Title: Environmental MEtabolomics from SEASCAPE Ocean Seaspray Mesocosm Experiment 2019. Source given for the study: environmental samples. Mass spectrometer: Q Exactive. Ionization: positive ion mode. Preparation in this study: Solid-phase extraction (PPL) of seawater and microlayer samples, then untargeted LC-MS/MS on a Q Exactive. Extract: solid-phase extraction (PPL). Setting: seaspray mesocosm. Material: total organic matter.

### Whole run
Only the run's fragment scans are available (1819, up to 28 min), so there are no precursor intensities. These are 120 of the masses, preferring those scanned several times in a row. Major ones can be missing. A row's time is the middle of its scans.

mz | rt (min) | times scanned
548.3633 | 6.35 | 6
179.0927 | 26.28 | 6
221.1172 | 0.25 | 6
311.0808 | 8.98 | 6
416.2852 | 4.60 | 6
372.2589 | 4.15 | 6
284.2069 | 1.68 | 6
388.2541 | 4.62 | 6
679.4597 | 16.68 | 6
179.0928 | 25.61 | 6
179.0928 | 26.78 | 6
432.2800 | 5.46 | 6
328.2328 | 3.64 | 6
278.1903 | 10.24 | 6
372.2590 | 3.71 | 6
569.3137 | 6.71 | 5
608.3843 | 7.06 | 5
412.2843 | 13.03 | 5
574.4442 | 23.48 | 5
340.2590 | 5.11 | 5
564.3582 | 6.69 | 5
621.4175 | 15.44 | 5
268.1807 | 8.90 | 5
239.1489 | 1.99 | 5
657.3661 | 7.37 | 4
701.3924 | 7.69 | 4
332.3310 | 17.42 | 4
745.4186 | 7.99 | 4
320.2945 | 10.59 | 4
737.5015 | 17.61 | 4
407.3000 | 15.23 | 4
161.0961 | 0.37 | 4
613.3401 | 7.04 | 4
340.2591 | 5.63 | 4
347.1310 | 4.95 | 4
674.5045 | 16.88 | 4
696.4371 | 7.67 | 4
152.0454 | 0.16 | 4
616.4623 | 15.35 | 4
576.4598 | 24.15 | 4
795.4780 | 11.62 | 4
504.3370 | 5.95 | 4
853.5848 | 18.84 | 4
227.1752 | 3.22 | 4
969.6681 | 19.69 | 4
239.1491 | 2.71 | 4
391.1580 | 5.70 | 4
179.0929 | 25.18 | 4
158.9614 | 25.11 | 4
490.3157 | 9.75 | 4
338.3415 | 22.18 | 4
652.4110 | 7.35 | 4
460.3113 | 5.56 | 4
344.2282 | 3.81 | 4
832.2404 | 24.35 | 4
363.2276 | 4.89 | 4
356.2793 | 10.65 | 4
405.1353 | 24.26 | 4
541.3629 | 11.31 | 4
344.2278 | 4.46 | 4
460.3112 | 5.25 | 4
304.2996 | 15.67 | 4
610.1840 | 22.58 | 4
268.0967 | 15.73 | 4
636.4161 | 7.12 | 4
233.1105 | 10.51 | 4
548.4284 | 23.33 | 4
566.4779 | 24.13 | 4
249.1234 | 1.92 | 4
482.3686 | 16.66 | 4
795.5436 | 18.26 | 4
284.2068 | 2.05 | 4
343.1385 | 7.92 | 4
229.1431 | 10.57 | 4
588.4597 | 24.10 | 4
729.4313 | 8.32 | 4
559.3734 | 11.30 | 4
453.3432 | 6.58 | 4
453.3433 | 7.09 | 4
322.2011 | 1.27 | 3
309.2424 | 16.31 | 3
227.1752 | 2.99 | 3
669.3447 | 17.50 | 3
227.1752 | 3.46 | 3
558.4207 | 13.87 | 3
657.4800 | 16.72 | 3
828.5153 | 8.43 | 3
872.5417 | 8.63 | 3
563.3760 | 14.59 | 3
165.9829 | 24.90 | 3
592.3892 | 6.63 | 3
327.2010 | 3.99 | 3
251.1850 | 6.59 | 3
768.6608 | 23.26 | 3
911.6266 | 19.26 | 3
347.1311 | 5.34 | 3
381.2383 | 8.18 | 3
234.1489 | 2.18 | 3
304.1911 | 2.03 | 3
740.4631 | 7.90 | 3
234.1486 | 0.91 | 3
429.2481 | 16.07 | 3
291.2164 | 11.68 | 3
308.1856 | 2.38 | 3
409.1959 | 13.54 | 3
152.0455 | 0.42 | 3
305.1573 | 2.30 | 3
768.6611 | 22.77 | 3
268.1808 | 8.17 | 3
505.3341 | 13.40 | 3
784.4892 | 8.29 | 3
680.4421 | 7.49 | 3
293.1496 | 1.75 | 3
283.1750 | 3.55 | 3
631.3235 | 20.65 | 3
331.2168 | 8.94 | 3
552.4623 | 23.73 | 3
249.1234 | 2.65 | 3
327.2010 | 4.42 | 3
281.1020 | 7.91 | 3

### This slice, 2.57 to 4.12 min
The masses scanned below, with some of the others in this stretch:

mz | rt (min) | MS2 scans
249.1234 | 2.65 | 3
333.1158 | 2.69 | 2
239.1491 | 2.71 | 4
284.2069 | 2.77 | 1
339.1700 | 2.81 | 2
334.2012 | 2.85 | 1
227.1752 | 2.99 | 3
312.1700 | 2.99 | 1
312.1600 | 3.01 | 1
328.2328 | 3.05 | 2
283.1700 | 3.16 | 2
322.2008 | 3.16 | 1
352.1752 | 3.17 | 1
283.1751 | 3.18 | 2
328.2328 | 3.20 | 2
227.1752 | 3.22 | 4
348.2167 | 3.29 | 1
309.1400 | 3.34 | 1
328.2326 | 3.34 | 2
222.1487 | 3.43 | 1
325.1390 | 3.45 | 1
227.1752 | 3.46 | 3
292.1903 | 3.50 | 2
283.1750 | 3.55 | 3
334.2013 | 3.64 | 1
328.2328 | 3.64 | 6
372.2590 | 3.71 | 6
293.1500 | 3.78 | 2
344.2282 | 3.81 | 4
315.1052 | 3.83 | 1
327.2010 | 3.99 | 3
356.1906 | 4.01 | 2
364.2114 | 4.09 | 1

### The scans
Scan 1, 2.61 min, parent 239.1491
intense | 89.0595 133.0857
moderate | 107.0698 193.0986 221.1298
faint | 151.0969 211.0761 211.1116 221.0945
[M+H]+ of C10H22O6, probably pentaethylene glycol, OCCOCCOCCOCCOCCO. Likely class: Organooxygen compounds.
Candidates for C10H22O6 [M+H]+, with the chance of each: pentaethylene glycol, OCCOCCOCCOCCOCCO 82%; something else 18%
Fragment ions: 151.0969 = C6H15O4+ (*OCCOCCOCCO); 133.0857 = C6H13O3+ (*CCOCCOCCO); 107.0698 = C4H11O3+ (*OCCOCCO); 89.0595 = C4H9O2+ (*CCOCCO)

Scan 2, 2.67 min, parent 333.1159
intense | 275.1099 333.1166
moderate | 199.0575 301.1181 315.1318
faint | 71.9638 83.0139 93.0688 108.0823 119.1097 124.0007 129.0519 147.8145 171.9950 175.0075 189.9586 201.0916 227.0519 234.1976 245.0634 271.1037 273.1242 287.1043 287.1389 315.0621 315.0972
Ion formula C12H22NaO9+; adduct and structure open. This scan alone may not settle the call.

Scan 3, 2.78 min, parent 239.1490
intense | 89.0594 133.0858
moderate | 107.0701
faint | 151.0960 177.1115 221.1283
[M+H]+ of C10H22O6, probably pentaethylene glycol, OCCOCCOCCOCCOCCO. Likely class: Organooxygen compounds.
Candidates for C10H22O6 [M+H]+, with the chance of each: pentaethylene glycol, OCCOCCOCCOCCOCCO 84%; something else 16%
Fragment ions: 133.0858 = C6H13O3+ (*CCOCCOCCO); 107.0701 = C4H11O3+ (*OCCOCCO); 89.0594 = C4H9O2+ (*CCOCCO)

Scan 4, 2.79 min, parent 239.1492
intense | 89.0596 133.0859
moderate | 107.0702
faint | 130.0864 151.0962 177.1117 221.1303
[M+H]+ of C10H22O6, probably pentaethylene glycol, OCCOCCOCCOCCOCCO. Likely class: Organooxygen compounds.
Candidates for C10H22O6 [M+H]+, with the chance of each: pentaethylene glycol, OCCOCCOCCOCCOCCO 90%; something else 10%
Fragment ions: 133.0859 = C6H13O3+ (*CCOCCOCCO); 107.0702 = C4H11O3+ (*OCCOCCO); 89.0596 = C4H9O2+ (*CCOCCO)

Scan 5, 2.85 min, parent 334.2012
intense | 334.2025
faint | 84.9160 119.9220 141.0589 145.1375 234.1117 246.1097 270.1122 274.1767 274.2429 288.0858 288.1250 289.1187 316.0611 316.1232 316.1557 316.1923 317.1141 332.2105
Best ion formula, uncertain: C19H28NO4+.

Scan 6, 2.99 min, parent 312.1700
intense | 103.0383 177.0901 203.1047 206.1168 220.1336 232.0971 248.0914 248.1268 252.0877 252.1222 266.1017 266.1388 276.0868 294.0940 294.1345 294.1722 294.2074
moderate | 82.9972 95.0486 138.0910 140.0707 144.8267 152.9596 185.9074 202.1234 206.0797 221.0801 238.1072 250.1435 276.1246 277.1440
By mass alone: 140.0707 C7H10NO2+, 138.0910 C8H12NO+, 95.0486 C6H7O+. No confident formula. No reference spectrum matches.

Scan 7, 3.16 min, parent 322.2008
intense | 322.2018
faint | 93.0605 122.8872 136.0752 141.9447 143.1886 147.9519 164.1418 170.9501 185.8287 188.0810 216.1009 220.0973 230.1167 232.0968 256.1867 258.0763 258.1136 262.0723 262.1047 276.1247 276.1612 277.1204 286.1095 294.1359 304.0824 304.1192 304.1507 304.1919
Best ion formula, uncertain: C18H28NO4+.

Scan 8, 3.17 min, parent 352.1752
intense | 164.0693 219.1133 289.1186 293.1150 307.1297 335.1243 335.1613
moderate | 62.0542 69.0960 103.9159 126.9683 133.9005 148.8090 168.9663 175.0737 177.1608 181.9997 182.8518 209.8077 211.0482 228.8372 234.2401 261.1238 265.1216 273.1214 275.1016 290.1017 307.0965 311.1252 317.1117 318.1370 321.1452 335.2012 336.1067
Best ion formula, uncertain: C18H26NO6+. Some main peaks are unassigned, so the spectrum may be mixed.

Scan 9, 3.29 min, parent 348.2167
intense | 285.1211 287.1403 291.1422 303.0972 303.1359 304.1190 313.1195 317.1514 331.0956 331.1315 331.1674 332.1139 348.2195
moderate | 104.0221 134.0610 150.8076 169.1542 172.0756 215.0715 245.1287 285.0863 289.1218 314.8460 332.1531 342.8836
Best ion formula, uncertain: C20H30NO4+. Some main peaks are unassigned, so the spectrum may be mixed.

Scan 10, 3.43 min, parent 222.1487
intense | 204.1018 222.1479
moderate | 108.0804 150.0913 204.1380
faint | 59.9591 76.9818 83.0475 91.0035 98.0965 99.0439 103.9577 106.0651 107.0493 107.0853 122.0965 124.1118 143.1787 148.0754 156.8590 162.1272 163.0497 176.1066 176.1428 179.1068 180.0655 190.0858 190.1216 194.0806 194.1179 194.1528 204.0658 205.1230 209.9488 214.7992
Ion formula C13H20NO2+; adduct and structure open.
Fragment ions: 222.1479 = C13H20NO2+ precursor; 205.1230 = C13H17O2+; 204.1380 = C13H18NO+; 194.1528 = C12H20NO+; 194.1179 = C11H16NO2+; 190.1216 = C12H16NO+; 179.1068 = C11H15O2+; 176.1428 = C12H18N+; 176.1066 = C11H14NO+; 162.1272 = C11H16N+; 150.0913 = C9H12NO+; 148.0754 = C9H10NO+; 124.1118 = C8H14N+; 122.0965 = C8H12N+; 108.0804 = C7H10N+; 107.0853 = C8H11+; 107.0493 = C7H7O+; 106.0651 = C7H8N+; 99.0439 = C5H7O2+; 98.0965 = C6H12N+

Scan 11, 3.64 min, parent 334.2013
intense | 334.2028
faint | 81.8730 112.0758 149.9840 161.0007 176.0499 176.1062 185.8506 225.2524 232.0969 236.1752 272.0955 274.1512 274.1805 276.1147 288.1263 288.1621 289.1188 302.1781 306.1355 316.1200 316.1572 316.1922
Ion C19H28NO4+, likely [M+H]+ of C19H27NO4; structure open.

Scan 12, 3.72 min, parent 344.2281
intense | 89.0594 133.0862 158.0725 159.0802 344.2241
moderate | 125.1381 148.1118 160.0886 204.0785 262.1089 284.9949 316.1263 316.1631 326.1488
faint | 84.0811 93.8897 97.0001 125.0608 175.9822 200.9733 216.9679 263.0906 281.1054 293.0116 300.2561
By mass alone: 133.0862 C6H13O3+, 89.0594 C4H9O2+, 84.0811 C5H10N+. No confident formula. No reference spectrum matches.

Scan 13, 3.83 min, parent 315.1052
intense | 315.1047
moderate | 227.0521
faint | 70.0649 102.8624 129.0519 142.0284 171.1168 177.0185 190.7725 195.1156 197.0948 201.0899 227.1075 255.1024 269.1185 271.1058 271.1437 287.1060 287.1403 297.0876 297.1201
Ion C12H20NaO8+, likely [M+Na]+ of C12H20O8; structure open.
Candidates for C12H20O8 [M+Na]+, with the chance of each: bis[2-(2-hydroxyethoxy)ethyl] (Z)-but-2-enedioate, O=C(C=CC(=O)OCCOCCO)OCCOCCO 24%; bis(2,3-dihydroxy-2-methylpropyl) (Z)-but-2-enedioate, CC(O)(CO)COC(=O)C=CC(=O)OCC(C)(O)CO 9%; bis[(3S)-3,4-dihydroxybutyl] (E)-but-2-enedioate, O=C(C=CC(=O)OCCC(O)CO)OCCC(O)CO 5%; bis[3-hydroxy-2-(hydroxymethyl)propyl] (E)-but-2-enedioate, O=C(C=CC(=O)OCC(CO)CO)OCC(CO)CO 4%; something else 58%
Fragment ions: 315.1047 = C12H20NaO8+ precursor; 227.0521 = C8H12NaO6+; 177.0185 = C9H5O4+; 129.0519 = C4H10NaO3+

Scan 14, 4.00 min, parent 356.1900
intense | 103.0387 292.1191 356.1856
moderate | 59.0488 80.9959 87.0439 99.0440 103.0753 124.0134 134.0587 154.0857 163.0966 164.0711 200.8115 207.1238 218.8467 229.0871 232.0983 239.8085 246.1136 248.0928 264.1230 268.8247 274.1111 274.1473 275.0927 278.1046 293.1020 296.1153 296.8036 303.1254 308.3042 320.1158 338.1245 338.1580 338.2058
By mass alone: 163.0966 C7H15O4+, 154.0857 C8H12NO2+, 103.0753 C5H11O2+, 103.0387 C4H7O3+, 99.0440 C5H7O2+, 87.0439 C4H7O2+, 59.0488 C3H7O+. No confident formula. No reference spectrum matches.

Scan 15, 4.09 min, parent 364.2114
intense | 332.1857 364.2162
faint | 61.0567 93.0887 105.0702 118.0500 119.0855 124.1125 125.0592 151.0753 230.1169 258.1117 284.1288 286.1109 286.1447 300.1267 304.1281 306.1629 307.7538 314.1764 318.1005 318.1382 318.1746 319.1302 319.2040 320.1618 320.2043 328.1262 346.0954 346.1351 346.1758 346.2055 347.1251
Losses from the precursor: CH4O to 332.1857. By mass alone: 118.0500 C4H8NO3+, 105.0702 C8H9+. Ranked ion formulas (unconfirmed): C20H30NO5+ 0.13. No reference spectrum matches.

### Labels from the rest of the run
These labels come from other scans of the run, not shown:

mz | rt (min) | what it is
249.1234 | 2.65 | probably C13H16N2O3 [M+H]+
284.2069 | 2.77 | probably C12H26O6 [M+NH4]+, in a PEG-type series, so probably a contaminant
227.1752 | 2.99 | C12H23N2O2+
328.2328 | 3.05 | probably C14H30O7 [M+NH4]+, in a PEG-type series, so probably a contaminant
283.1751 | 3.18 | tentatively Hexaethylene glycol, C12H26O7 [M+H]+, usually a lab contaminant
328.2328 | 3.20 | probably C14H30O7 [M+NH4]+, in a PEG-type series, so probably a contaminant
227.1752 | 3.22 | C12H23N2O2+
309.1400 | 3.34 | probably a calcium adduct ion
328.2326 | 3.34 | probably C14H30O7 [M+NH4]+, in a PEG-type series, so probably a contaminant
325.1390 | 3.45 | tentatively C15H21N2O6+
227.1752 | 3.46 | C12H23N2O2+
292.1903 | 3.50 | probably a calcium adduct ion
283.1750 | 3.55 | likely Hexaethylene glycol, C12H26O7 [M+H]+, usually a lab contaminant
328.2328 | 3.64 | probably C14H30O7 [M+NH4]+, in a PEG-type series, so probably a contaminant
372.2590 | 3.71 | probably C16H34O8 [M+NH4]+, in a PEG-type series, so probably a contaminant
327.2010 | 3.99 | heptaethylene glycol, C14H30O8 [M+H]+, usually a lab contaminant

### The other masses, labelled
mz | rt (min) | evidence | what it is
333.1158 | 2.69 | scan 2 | probably C12H22NaO9+
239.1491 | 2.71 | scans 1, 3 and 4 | likely pentaethylene glycol, C10H22O6 [M+H]+, usually a lab contaminant
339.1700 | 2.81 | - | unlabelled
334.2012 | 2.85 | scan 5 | tentatively C19H28NO4+
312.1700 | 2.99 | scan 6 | unlabelled
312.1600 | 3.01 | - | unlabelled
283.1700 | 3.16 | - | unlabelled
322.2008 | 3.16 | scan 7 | tentatively C18H28NO4+
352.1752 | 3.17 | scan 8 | tentatively C18H26NO6+ (the spectrum may be mixed)
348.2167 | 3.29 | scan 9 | tentatively C20H30NO4+ (the spectrum may be mixed)
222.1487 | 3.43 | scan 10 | C13H20NO2+
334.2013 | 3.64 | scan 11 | probably C19H27NO4 [M+H]+
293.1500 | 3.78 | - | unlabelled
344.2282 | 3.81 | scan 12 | unlabelled
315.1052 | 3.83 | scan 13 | probably C12H20O8 [M+Na]+
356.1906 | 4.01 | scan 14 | unlabelled
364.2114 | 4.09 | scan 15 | unlabelled